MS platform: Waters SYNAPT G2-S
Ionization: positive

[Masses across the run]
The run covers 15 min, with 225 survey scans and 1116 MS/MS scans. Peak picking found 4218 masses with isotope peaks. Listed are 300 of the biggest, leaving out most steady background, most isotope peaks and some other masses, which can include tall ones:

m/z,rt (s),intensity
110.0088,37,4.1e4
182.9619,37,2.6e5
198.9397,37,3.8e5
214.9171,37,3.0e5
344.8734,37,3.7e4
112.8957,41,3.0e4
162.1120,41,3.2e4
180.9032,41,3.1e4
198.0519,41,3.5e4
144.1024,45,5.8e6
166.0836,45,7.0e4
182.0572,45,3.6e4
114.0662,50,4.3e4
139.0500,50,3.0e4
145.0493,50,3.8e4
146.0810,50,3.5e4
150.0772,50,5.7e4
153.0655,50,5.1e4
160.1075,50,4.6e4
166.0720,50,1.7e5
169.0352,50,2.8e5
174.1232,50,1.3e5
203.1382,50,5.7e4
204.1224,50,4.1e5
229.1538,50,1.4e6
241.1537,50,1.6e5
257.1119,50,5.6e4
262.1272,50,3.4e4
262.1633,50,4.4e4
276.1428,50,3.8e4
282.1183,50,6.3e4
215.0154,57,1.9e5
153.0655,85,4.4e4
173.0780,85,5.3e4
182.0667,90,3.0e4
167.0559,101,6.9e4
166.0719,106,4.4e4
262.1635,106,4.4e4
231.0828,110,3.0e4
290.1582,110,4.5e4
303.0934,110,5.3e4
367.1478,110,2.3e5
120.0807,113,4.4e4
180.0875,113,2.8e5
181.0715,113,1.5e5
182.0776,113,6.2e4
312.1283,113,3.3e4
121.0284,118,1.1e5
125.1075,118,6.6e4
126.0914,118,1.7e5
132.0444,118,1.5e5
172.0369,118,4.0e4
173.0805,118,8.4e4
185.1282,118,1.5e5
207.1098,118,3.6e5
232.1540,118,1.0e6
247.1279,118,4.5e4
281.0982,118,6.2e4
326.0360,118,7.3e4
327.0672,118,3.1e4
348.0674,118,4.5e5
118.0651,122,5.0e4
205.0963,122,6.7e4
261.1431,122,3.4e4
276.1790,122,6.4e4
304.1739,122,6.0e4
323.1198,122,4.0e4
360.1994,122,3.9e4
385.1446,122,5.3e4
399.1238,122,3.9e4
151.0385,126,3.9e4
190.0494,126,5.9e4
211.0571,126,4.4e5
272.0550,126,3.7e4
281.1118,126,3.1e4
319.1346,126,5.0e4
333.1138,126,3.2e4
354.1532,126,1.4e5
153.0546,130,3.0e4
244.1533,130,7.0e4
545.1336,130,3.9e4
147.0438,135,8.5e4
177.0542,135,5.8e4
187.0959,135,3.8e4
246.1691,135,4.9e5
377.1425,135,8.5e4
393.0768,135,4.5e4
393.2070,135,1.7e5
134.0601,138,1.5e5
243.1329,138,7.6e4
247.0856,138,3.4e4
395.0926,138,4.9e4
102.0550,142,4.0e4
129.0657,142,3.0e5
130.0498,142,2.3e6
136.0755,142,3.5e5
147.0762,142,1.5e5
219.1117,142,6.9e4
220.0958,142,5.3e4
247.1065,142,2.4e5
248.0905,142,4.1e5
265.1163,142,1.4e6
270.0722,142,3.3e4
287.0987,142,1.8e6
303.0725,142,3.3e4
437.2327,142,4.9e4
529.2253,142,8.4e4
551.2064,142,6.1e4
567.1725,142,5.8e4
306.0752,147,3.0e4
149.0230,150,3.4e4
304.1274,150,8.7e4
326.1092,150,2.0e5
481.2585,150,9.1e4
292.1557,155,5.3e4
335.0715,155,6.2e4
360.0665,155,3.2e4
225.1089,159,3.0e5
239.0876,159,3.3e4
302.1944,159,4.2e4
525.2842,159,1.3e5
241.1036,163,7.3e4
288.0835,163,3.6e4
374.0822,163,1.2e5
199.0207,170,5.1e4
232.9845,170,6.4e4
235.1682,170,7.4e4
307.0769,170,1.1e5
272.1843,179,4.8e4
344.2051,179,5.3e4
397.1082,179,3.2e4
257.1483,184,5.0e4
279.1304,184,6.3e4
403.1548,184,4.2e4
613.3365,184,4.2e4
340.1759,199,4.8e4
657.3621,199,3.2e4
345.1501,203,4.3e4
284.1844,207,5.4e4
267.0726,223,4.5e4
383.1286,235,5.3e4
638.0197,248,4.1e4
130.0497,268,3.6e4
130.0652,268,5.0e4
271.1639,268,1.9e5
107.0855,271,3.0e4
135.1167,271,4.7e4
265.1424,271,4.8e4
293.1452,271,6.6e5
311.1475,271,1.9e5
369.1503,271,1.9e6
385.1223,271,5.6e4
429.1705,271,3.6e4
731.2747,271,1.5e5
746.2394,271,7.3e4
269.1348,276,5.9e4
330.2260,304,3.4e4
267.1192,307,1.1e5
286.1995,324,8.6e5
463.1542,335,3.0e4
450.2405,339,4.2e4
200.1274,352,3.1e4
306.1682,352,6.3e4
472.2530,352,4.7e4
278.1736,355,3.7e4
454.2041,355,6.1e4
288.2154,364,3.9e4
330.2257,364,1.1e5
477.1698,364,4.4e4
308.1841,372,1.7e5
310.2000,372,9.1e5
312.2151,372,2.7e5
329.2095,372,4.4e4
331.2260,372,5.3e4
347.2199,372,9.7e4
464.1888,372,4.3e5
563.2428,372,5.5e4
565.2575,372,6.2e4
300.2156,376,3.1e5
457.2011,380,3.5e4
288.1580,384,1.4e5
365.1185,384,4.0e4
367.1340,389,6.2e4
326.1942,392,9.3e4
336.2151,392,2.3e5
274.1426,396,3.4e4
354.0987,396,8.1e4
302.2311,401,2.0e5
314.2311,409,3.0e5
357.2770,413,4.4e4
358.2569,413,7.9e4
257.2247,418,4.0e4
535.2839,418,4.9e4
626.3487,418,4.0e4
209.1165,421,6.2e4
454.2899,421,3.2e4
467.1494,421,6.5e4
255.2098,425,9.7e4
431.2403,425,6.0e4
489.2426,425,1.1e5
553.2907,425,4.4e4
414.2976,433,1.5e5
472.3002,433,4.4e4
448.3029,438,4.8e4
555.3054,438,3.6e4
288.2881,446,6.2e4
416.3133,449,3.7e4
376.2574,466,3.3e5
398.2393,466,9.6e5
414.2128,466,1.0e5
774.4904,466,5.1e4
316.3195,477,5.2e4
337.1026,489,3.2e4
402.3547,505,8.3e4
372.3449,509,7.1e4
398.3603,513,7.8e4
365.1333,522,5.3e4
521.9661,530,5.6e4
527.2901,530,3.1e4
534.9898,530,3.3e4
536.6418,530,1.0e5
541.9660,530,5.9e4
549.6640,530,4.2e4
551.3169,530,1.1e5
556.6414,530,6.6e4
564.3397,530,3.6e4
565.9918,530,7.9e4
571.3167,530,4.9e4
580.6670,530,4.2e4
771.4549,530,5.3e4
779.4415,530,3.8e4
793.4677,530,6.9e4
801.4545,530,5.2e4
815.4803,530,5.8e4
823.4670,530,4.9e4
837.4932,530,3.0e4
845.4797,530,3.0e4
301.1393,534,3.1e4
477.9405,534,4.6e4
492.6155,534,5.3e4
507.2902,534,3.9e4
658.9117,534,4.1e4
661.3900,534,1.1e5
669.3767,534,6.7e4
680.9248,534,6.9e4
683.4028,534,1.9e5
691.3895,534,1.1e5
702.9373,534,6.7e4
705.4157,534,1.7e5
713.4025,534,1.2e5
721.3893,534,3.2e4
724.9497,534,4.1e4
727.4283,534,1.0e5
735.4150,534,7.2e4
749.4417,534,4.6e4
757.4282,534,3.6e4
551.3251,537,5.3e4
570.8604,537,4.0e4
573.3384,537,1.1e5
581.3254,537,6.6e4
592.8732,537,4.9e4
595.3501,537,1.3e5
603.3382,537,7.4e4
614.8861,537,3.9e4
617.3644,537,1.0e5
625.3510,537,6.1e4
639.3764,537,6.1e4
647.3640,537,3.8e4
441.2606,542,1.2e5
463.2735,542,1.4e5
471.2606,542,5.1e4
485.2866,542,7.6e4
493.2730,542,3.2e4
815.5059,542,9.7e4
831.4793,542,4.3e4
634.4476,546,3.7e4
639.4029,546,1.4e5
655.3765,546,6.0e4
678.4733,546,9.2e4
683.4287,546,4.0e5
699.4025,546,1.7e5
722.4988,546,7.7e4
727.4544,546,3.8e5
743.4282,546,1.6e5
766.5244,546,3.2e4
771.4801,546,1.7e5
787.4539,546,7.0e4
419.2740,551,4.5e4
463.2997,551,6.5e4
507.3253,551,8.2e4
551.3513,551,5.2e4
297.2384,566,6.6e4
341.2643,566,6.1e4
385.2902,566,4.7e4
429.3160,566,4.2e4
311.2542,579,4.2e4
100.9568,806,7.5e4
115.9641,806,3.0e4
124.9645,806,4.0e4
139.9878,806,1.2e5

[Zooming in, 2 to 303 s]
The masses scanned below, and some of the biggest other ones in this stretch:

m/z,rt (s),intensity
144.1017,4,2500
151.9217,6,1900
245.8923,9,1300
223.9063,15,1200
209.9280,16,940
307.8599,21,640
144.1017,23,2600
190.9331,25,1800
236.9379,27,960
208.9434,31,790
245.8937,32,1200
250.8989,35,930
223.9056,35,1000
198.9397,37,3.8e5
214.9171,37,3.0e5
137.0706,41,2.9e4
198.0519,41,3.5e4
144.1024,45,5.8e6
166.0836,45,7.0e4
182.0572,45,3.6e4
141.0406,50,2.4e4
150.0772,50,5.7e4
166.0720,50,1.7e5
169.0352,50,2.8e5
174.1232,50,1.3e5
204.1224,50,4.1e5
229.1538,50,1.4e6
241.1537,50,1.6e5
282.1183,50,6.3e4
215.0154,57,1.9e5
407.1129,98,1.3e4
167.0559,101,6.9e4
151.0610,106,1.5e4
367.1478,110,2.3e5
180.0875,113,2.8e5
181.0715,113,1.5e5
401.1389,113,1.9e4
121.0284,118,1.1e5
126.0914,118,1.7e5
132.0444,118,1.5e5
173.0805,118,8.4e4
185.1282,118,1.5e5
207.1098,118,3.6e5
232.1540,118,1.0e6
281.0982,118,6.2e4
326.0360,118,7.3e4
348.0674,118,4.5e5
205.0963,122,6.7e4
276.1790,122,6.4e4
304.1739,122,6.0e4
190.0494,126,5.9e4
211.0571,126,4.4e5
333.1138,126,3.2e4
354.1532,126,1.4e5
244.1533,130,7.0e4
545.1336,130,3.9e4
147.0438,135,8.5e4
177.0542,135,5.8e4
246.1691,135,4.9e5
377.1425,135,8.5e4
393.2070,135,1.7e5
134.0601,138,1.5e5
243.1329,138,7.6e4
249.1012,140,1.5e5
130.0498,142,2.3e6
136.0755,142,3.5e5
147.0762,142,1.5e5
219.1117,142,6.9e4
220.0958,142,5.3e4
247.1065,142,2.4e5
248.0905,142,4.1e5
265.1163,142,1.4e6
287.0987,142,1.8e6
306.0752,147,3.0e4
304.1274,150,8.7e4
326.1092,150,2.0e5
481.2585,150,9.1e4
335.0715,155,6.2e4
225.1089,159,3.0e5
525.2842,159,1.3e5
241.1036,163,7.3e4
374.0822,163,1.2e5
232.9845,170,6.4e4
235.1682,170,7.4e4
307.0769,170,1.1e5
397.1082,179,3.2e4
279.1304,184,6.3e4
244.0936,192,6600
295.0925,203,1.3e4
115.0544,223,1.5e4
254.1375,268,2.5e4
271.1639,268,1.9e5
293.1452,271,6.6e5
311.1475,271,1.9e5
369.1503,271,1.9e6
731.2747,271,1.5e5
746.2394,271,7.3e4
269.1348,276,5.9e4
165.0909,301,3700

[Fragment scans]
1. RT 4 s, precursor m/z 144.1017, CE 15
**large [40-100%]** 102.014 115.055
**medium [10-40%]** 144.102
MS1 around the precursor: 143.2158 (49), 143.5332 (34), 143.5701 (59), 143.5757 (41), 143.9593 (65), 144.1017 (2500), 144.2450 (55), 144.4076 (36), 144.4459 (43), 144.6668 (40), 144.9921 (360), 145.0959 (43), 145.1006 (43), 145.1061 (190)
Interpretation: Tentative composition C7H14NO2+. Some main peaks are unassigned, so the spectrum may be mixed.

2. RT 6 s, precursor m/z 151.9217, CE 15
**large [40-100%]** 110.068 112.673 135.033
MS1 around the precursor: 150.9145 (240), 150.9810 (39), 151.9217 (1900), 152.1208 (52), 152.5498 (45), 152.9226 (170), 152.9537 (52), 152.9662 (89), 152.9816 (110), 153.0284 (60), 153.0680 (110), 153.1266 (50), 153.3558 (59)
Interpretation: Likely inorganic or metal-containing ion. This scan alone may not settle the call. Confidence 0.78.

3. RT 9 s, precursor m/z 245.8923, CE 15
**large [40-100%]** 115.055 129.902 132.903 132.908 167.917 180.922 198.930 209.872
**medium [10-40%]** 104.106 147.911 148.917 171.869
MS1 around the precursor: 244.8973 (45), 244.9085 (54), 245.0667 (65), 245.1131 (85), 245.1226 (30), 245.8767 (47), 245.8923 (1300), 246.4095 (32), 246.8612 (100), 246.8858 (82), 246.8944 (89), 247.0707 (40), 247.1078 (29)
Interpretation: Likely inorganic or metal-containing ion. This scan alone may not settle the call. Confidence 0.78.

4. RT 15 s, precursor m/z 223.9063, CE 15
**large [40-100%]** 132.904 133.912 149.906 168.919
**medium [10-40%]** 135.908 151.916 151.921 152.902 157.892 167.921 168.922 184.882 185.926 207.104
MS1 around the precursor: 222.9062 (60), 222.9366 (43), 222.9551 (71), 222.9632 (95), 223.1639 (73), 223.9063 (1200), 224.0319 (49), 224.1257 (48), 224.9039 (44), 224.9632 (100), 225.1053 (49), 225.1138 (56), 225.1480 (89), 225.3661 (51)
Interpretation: Likely inorganic or metal-containing ion. This scan alone may not settle the call. Confidence 0.78.

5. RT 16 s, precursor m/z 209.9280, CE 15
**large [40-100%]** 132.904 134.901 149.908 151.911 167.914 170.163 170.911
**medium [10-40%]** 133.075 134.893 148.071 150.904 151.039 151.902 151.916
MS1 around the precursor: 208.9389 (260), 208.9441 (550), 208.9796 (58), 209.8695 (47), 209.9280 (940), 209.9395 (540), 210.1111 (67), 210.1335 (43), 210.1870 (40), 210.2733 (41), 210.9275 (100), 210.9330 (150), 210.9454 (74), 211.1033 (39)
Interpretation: Likely inorganic or metal-containing ion. This scan alone may not settle the call. Confidence 0.78. The spectrum may be mixed.

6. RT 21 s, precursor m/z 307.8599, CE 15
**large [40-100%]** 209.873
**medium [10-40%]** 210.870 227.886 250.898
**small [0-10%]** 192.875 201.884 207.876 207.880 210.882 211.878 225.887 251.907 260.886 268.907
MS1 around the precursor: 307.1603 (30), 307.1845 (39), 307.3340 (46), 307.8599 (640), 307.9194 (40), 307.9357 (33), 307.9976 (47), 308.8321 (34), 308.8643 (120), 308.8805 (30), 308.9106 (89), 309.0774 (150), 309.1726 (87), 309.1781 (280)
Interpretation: Likely inorganic or metal-containing ion. Confidence 0.80.

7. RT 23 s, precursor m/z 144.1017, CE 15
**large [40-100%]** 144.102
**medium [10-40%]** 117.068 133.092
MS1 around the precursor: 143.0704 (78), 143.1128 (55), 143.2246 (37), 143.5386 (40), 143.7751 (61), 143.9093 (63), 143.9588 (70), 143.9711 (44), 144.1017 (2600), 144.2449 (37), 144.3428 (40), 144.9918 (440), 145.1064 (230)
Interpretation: Composition C7H14NO2+; not identified further. This scan alone may not settle the call.

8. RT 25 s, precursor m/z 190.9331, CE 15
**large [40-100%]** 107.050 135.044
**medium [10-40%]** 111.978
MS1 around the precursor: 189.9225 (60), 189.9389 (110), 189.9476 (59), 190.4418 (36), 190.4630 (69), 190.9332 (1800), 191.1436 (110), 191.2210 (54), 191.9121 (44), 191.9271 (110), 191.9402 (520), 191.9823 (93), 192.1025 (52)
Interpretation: Likely inorganic or metal-containing ion. This scan alone may not settle the call. Confidence 0.78.

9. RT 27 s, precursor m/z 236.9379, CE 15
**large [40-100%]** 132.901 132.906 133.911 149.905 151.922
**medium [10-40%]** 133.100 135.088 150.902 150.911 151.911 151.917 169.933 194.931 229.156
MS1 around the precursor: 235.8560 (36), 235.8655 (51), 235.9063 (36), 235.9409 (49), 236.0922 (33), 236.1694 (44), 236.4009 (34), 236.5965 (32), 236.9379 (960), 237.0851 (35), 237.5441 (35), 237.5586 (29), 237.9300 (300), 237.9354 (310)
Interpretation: Likely inorganic or metal-containing ion. This scan alone may not settle the call. Confidence 0.78.

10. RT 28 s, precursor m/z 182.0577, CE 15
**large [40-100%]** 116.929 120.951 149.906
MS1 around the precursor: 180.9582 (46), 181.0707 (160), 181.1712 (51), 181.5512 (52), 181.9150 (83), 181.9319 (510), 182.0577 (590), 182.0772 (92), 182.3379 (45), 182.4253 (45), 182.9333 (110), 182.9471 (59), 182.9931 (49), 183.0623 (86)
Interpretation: Tentative composition C5H13NO4P+. Some main peaks are unassigned, so the spectrum may be mixed. The spectrum may be mixed.

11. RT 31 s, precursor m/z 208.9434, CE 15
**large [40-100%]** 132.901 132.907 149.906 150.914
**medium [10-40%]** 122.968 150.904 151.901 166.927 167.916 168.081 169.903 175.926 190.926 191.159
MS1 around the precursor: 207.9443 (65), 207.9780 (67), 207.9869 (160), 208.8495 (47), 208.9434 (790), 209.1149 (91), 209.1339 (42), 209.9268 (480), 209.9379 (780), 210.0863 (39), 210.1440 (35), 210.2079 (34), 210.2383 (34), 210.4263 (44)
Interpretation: Likely inorganic or metal-containing ion. This scan alone may not settle the call. Confidence 0.77.

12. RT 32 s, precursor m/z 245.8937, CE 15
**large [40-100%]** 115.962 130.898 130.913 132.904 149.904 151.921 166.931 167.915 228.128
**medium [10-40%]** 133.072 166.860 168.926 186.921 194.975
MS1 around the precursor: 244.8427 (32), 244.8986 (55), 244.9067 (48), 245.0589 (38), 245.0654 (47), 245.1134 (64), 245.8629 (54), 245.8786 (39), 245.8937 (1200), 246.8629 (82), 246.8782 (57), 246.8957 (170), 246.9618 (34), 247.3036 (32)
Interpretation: Likely inorganic or metal-containing ion. This scan alone may not settle the call. Confidence 0.78.

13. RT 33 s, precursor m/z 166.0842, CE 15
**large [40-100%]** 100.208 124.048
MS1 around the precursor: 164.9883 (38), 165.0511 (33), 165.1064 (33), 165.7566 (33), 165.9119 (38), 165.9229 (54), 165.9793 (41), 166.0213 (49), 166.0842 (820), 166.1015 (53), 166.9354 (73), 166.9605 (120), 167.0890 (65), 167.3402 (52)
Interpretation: Tentative composition C7H13NNaO2+. This scan alone may not settle the call.

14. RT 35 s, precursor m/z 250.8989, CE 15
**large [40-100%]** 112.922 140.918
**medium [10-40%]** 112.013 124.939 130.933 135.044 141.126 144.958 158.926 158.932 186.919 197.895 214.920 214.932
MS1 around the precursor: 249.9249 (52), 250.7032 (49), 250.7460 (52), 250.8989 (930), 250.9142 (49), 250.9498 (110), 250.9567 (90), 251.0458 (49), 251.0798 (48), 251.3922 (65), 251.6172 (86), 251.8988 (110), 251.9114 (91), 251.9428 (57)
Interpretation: Likely inorganic or metal-containing ion. This scan alone may not settle the call. Confidence 0.77.

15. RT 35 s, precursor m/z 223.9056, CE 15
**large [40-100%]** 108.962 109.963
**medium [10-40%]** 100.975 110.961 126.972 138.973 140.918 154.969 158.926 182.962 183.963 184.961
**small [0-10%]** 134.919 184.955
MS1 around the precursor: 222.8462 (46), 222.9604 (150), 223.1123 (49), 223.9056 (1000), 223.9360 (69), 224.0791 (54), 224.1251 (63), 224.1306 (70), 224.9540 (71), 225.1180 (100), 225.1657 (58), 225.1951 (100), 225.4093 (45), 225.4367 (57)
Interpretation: Likely inorganic or metal-containing ion. Confidence 0.80.

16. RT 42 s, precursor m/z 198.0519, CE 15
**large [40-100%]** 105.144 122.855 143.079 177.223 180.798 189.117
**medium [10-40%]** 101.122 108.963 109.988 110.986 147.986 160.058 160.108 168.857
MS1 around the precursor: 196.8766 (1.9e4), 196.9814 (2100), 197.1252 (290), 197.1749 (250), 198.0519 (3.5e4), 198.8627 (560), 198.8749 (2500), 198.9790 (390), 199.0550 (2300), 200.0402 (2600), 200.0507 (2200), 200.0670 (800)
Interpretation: Tentative composition C7H13KNO3+. This ion alone may not settle the call. Some main peaks are unassigned, so the spectrum may be mixed.

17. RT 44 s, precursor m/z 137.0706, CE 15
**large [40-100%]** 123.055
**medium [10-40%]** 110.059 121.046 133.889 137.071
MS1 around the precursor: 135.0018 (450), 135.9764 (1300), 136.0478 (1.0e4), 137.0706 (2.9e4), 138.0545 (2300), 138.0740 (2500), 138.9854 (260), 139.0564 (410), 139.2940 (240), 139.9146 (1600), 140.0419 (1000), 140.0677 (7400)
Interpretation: Composition C7H9N2O+; not identified further. Confidence 0.98.
Fragment ions:
- m/z 137.071 C7H9N2O+ precursor
- m/z 123.055 C6H7N2O+ (CH2 lost)
- m/z 110.059 C6H8NO+ (HCN lost)

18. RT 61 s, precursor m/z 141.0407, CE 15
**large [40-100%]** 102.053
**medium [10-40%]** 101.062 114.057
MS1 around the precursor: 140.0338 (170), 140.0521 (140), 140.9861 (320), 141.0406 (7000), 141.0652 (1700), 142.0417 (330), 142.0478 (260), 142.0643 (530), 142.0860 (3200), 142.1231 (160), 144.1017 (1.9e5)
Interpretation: Tentative composition C4H5N4O2+. Possibly formed in the source. Some main peaks are unassigned, so the spectrum may be mixed.

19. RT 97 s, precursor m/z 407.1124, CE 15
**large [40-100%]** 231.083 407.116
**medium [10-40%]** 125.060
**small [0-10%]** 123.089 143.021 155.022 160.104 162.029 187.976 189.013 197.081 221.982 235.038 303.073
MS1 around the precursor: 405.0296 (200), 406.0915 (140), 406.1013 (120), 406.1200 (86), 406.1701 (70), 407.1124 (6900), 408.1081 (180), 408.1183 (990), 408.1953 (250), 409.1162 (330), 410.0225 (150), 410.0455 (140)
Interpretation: Tentative composition C14H24NaO12+. This scan alone may not settle the call. Confidence 0.63.
Fragment ions:
- m/z 407.116 C14H24NaO12+ precursor
- m/z 303.073 C12H15O9+
- m/z 231.083 C8H16NaO6+ (C6H8O6 lost)
- m/z 197.081 C10H13O4+
- m/z 125.060 C7H9O2+

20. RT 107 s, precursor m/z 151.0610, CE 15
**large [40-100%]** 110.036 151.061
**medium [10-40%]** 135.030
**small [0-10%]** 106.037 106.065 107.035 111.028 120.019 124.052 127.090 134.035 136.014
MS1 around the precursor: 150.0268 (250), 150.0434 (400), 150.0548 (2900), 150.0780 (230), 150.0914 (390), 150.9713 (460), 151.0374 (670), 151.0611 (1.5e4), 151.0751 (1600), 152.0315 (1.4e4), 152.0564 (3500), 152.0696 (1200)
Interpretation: Composition C6H7N4O+; not identified further. Confidence 1.00. Likely class: Imidazopyrimidines.
Fragment ions:
- m/z 151.061 C6H7N4O+ precursor
- m/z 135.030 C5H3N4O+ (CH4 lost)
- m/z 124.052 C5H6N3O+ (HCN lost)
- m/z 110.036 C4H4N3O+ (C2H3N lost)
- m/z 107.035 C4H3N4+ (C2H4O lost)

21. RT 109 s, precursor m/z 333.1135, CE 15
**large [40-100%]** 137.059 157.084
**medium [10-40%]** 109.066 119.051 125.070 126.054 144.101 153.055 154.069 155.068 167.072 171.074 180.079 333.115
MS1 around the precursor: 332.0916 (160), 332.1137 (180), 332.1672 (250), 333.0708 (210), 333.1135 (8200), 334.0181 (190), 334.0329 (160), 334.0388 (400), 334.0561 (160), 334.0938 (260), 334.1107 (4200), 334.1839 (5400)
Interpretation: Losses from the precursor: C6H8O6 to 157.084.

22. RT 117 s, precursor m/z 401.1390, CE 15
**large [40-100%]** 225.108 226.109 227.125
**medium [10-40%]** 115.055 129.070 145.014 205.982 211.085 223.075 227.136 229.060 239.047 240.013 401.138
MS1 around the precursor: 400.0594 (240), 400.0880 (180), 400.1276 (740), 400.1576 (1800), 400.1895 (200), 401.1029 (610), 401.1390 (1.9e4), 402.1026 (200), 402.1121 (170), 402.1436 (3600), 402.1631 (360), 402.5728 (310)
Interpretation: Losses from the precursor: C6H8O6 to 225.108. Low-mass fragments fit 129.070 C10H9+, 115.055 C9H7+.

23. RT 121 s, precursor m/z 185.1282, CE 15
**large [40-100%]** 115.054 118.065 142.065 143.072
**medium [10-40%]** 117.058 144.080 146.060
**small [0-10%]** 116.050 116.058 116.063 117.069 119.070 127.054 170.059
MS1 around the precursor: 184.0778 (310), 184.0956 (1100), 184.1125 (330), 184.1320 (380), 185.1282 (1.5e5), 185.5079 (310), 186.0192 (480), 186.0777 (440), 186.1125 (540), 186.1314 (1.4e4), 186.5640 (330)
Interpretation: Tentative composition C9H17N2O2+. Some main peaks are unassigned, so the spectrum may be mixed.

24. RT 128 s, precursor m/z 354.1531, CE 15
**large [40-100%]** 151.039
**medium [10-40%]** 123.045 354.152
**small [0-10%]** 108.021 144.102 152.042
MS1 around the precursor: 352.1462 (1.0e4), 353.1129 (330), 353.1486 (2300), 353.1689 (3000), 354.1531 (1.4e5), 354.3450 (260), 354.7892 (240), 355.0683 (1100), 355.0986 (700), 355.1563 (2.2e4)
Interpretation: Tentative composition C17H24NO7+. Confidence 0.87.
Fragment ions:
- m/z 354.152 C17H24NO7+ precursor
- m/z 151.039 C8H7O3+
- m/z 123.045 C7H7O2+

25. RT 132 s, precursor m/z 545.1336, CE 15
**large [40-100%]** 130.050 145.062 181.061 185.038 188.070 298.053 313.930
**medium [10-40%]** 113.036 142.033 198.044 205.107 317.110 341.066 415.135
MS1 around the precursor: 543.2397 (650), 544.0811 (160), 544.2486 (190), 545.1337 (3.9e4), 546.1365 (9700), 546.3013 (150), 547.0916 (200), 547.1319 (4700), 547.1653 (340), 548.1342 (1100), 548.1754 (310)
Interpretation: Low-mass fragments fit 130.050 C5H8NO3+.

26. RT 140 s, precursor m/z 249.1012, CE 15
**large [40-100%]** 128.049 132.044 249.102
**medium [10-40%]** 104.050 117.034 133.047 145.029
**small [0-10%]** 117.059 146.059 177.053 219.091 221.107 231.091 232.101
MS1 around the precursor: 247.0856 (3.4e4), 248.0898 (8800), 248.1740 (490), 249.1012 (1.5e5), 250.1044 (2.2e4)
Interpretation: Ion C16H13N2O+, likely [M+H]+ of C16H12N2O; structure open. Confidence 0.94.
Structure candidates for C16H12N2O [M+H]+, most likely first:
- 0.26 2-(1H-indol-3-yl)-1,2-dihydroindol-3-one, O=C1c2ccccc2NC1c1c[nH]c2ccccc12
- 0.74 other
Fragment ions:
- m/z 249.102 C16H13N2O+ precursor
- m/z 231.091 C16H11N2+ (H2O lost)
- m/z 221.107 C15H13N2+ (CO lost)
- m/z 219.091 C15H11N2+ (CH2O lost)
- m/z 132.044 C8H6NO+ (C8H7N lost)
- m/z 128.049 C9H6N+ (C7H7NO lost)
- m/z 117.034 C8H5O+ (C8H8N2 lost)
- m/z 104.050 C7H6N+ (C9H7NO lost)

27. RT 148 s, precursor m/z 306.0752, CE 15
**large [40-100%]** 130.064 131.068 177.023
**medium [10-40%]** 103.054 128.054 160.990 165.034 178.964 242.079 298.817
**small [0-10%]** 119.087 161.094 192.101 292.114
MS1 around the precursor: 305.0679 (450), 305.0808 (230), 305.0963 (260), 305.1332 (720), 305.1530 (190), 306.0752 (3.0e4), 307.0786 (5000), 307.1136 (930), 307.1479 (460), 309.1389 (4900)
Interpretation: Low-mass fragments fit 119.087 C9H11+. Tentative formulas, best first: C10H16N3O6S+, score 0.21.

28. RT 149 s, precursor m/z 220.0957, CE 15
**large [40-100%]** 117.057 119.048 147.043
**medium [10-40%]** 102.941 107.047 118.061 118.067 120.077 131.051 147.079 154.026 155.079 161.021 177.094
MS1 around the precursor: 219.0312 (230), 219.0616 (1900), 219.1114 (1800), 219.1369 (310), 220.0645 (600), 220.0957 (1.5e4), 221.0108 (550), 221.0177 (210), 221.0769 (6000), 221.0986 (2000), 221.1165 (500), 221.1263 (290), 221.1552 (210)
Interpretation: No confident match or formula.

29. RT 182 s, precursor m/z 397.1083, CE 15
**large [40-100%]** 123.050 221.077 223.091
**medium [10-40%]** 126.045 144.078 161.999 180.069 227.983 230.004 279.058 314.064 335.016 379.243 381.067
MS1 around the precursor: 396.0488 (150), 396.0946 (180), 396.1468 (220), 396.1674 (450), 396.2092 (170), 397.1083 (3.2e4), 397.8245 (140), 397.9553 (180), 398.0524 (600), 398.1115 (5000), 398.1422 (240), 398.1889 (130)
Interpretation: Losses from the precursor: C6H8O6 to 221.077.

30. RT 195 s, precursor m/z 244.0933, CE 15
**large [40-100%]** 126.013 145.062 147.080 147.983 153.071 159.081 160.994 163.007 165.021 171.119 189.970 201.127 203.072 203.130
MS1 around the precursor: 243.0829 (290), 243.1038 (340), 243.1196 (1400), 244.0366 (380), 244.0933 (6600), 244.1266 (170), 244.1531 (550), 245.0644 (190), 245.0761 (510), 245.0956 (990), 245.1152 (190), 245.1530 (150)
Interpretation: Tentative composition C12H15NNaO3+. This ion alone may not settle the call. Some main peaks are unassigned, so the spectrum may be mixed.

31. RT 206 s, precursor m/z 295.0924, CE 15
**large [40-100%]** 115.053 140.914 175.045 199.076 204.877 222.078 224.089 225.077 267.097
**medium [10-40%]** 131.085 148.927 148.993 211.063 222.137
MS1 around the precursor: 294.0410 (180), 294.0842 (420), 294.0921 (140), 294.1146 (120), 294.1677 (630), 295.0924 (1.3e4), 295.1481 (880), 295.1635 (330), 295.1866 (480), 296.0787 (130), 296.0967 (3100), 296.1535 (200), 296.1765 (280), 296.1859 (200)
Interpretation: Losses from the precursor: CO to 267.097.

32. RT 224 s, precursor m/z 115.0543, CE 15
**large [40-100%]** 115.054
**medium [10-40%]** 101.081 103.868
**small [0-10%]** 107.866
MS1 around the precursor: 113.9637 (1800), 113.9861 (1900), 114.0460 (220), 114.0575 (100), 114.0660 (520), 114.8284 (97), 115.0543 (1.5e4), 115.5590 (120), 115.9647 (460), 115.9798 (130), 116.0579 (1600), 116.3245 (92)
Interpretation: Tentative composition C9H7+. Possibly formed in the source.

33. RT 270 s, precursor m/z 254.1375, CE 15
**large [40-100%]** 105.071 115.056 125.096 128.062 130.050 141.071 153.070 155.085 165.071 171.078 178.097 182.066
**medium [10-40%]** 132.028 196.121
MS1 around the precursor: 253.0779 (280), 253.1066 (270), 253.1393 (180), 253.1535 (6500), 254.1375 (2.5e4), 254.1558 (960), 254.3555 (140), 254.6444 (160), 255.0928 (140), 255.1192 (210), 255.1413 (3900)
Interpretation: Composition C13H20NO4+; not identified further. This ion alone may not settle the call. Confidence 0.90.
Fragment ions:
- m/z 165.071 C13H9+
- m/z 155.085 C12H11+
- m/z 153.070 C12H9+
- m/z 141.071 C11H9+
- m/z 132.028 C4H6NO4+ (C9H14 lost)
- m/z 130.050 C5H8NO3+ (C8H12O lost)
- m/z 125.096 C8H13O+ (C5H7NO3 lost)
- m/z 115.056 C9H7+
- m/z 105.071 C8H9+ (C5H11NO4 lost)

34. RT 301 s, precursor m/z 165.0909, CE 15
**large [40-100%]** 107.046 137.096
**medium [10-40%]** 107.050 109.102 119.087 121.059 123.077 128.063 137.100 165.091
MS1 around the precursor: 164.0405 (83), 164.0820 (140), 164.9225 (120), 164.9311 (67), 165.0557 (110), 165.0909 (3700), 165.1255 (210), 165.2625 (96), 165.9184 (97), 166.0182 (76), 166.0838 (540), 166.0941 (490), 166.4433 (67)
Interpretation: Ion C10H13O2+, likely [M+H]+ of C10H12O2; structure open. Confidence 0.94.
Structure candidates for C10H12O2 [M+H]+, most likely first:
- 0.43 CC1=C2CCC(C)C=C2OC1=O
- 0.08 6-methylbicyclo[4.2.1]non-3-ene-7,9-dione, CC12CC=CCC(CC1=O)C2=O
- 0.06 2,5-dimethylbicyclo[3.2.1]oct-2-ene-6,8-dione, CC1=CCC2(C)C(=O)CC1C2=O
- 0.43 other
Fragment ions:
- m/z 165.091 C10H13O2+ precursor
- m/z 137.096 C9H13O+ (CO lost)
- m/z 119.087 C9H11+ (CH2O2 lost)
- m/z 109.102 C8H13+ (C2O2 lost)
- m/z 107.050 C7H7O+ (C3H6O lost)

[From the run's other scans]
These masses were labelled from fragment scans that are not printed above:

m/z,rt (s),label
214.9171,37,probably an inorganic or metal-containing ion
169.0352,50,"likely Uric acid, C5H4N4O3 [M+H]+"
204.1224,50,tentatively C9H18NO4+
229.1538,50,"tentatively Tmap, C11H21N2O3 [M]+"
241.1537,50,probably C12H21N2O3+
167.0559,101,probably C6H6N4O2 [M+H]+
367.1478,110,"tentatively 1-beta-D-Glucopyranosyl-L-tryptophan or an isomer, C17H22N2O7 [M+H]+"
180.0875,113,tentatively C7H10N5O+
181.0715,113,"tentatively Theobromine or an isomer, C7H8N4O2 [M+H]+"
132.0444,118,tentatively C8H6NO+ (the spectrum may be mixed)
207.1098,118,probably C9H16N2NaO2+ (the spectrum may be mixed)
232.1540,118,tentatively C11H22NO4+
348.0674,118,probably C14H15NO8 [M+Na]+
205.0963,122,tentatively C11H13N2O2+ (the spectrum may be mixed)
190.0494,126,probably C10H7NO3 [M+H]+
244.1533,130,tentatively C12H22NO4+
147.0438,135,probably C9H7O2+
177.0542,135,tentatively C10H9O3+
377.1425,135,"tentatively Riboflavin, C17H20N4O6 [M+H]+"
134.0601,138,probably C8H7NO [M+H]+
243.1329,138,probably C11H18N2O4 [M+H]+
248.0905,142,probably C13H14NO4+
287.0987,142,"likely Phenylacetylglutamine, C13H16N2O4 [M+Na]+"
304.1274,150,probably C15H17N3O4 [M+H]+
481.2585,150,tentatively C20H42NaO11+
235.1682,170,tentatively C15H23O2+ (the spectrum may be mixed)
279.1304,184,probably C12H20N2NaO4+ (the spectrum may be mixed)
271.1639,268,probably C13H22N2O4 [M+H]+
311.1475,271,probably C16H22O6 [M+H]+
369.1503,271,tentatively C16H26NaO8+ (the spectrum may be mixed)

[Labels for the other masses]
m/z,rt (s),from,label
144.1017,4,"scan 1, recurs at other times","tentatively C7H14NO2+ (the spectrum may be mixed) (perhaps background, or a peak's tail)"
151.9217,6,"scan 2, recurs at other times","probably an inorganic or metal-containing ion (perhaps background, or a peak's tail)"
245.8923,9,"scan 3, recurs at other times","probably an inorganic or metal-containing ion (perhaps background, or a peak's tail)"
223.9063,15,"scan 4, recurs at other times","probably an inorganic or metal-containing ion (perhaps background, or a peak's tail)"
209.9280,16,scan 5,probably an inorganic or metal-containing ion
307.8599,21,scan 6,probably an inorganic or metal-containing ion
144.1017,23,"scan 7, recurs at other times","probably C7H14NO2+ (perhaps background, or a peak's tail)"
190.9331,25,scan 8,probably an inorganic or metal-containing ion
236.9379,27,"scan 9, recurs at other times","probably an inorganic or metal-containing ion (perhaps background, or a peak's tail)"
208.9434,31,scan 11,probably an inorganic or metal-containing ion
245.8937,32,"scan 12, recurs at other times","probably an inorganic or metal-containing ion (perhaps background, or a peak's tail)"
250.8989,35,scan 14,probably an inorganic or metal-containing ion
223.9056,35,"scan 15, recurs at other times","probably an inorganic or metal-containing ion (perhaps background, or a peak's tail)"
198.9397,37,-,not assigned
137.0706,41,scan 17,C7H9N2O+
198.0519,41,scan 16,tentatively C7H13KNO3+ (the spectrum may be mixed)
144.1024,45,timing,probably [M+H]+ of the molecule that gives 166.0836 (tentatively C7H13NO2)
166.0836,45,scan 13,"tentatively C7H13NNaO2+, which with 144.1024 fits [M+Na]+ of C7H13NO2"
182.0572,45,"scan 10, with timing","tentatively C5H13NO4P+ (the spectrum may be mixed), though it may just be [M+K]+ of the molecule that gives 166.0836 (tentatively C7H13NO2)"
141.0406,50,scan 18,tentatively C4H5N4O2+ (the spectrum may be mixed)
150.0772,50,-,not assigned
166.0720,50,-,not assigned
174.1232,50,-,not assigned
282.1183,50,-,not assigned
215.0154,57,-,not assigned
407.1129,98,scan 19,tentatively C14H24NaO12+
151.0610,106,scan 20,C6H7N4O+
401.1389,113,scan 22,not assigned
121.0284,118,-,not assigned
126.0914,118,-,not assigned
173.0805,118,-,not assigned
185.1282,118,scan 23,tentatively C9H17N2O2+ (the spectrum may be mixed)
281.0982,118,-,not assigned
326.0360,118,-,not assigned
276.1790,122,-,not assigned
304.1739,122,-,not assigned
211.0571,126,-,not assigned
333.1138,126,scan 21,not assigned
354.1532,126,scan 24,tentatively C17H24NO7+
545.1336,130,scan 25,not assigned
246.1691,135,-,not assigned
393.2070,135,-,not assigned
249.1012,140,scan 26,probably C16H12N2O [M+H]+
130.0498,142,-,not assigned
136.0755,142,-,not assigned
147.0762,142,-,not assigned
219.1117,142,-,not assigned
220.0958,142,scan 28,not assigned
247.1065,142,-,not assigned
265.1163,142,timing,probably [M+H]+ of the molecule that gives 287.0987 (likely Phenylacetylglutamine)
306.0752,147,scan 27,not assigned
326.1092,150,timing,probably [M+Na]+ of the molecule that gives 304.1274 (C15H17N3O4)
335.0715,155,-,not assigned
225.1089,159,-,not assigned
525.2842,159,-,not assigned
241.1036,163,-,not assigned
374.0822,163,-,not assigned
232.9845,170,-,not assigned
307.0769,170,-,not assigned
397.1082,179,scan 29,not assigned
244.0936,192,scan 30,tentatively C12H15NNaO3+ (the spectrum may be mixed)
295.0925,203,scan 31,not assigned
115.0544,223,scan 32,tentatively C9H7+
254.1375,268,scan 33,probably C13H20NO4+
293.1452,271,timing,probably [M+Na]+ of the molecule that gives 271.1639 (C13H22N2O4)
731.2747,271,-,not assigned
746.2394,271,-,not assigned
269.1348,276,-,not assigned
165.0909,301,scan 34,probably C10H12O2 [M+H]+

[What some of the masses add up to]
- At 45 s, 2 masses probably come from one molecule, C7H13NO2: 166.0836 [M+Na]+ and 144.1024 [M+H]+.
- At 142 s, 2 masses probably come from one molecule, likely Phenylacetylglutamine (C13H16N2O4): 287.0987 [M+Na]+ and 265.1163 [M+H]+.
- At 150 s, 2 masses probably come from one molecule, C15H17N3O4: 304.1274 [M+H]+ and 326.1092 [M+Na]+.
- At 268 s, 2 masses probably come from one molecule, C13H22N2O4: 271.1639 [M+H]+ and 293.1452 [M+Na]+.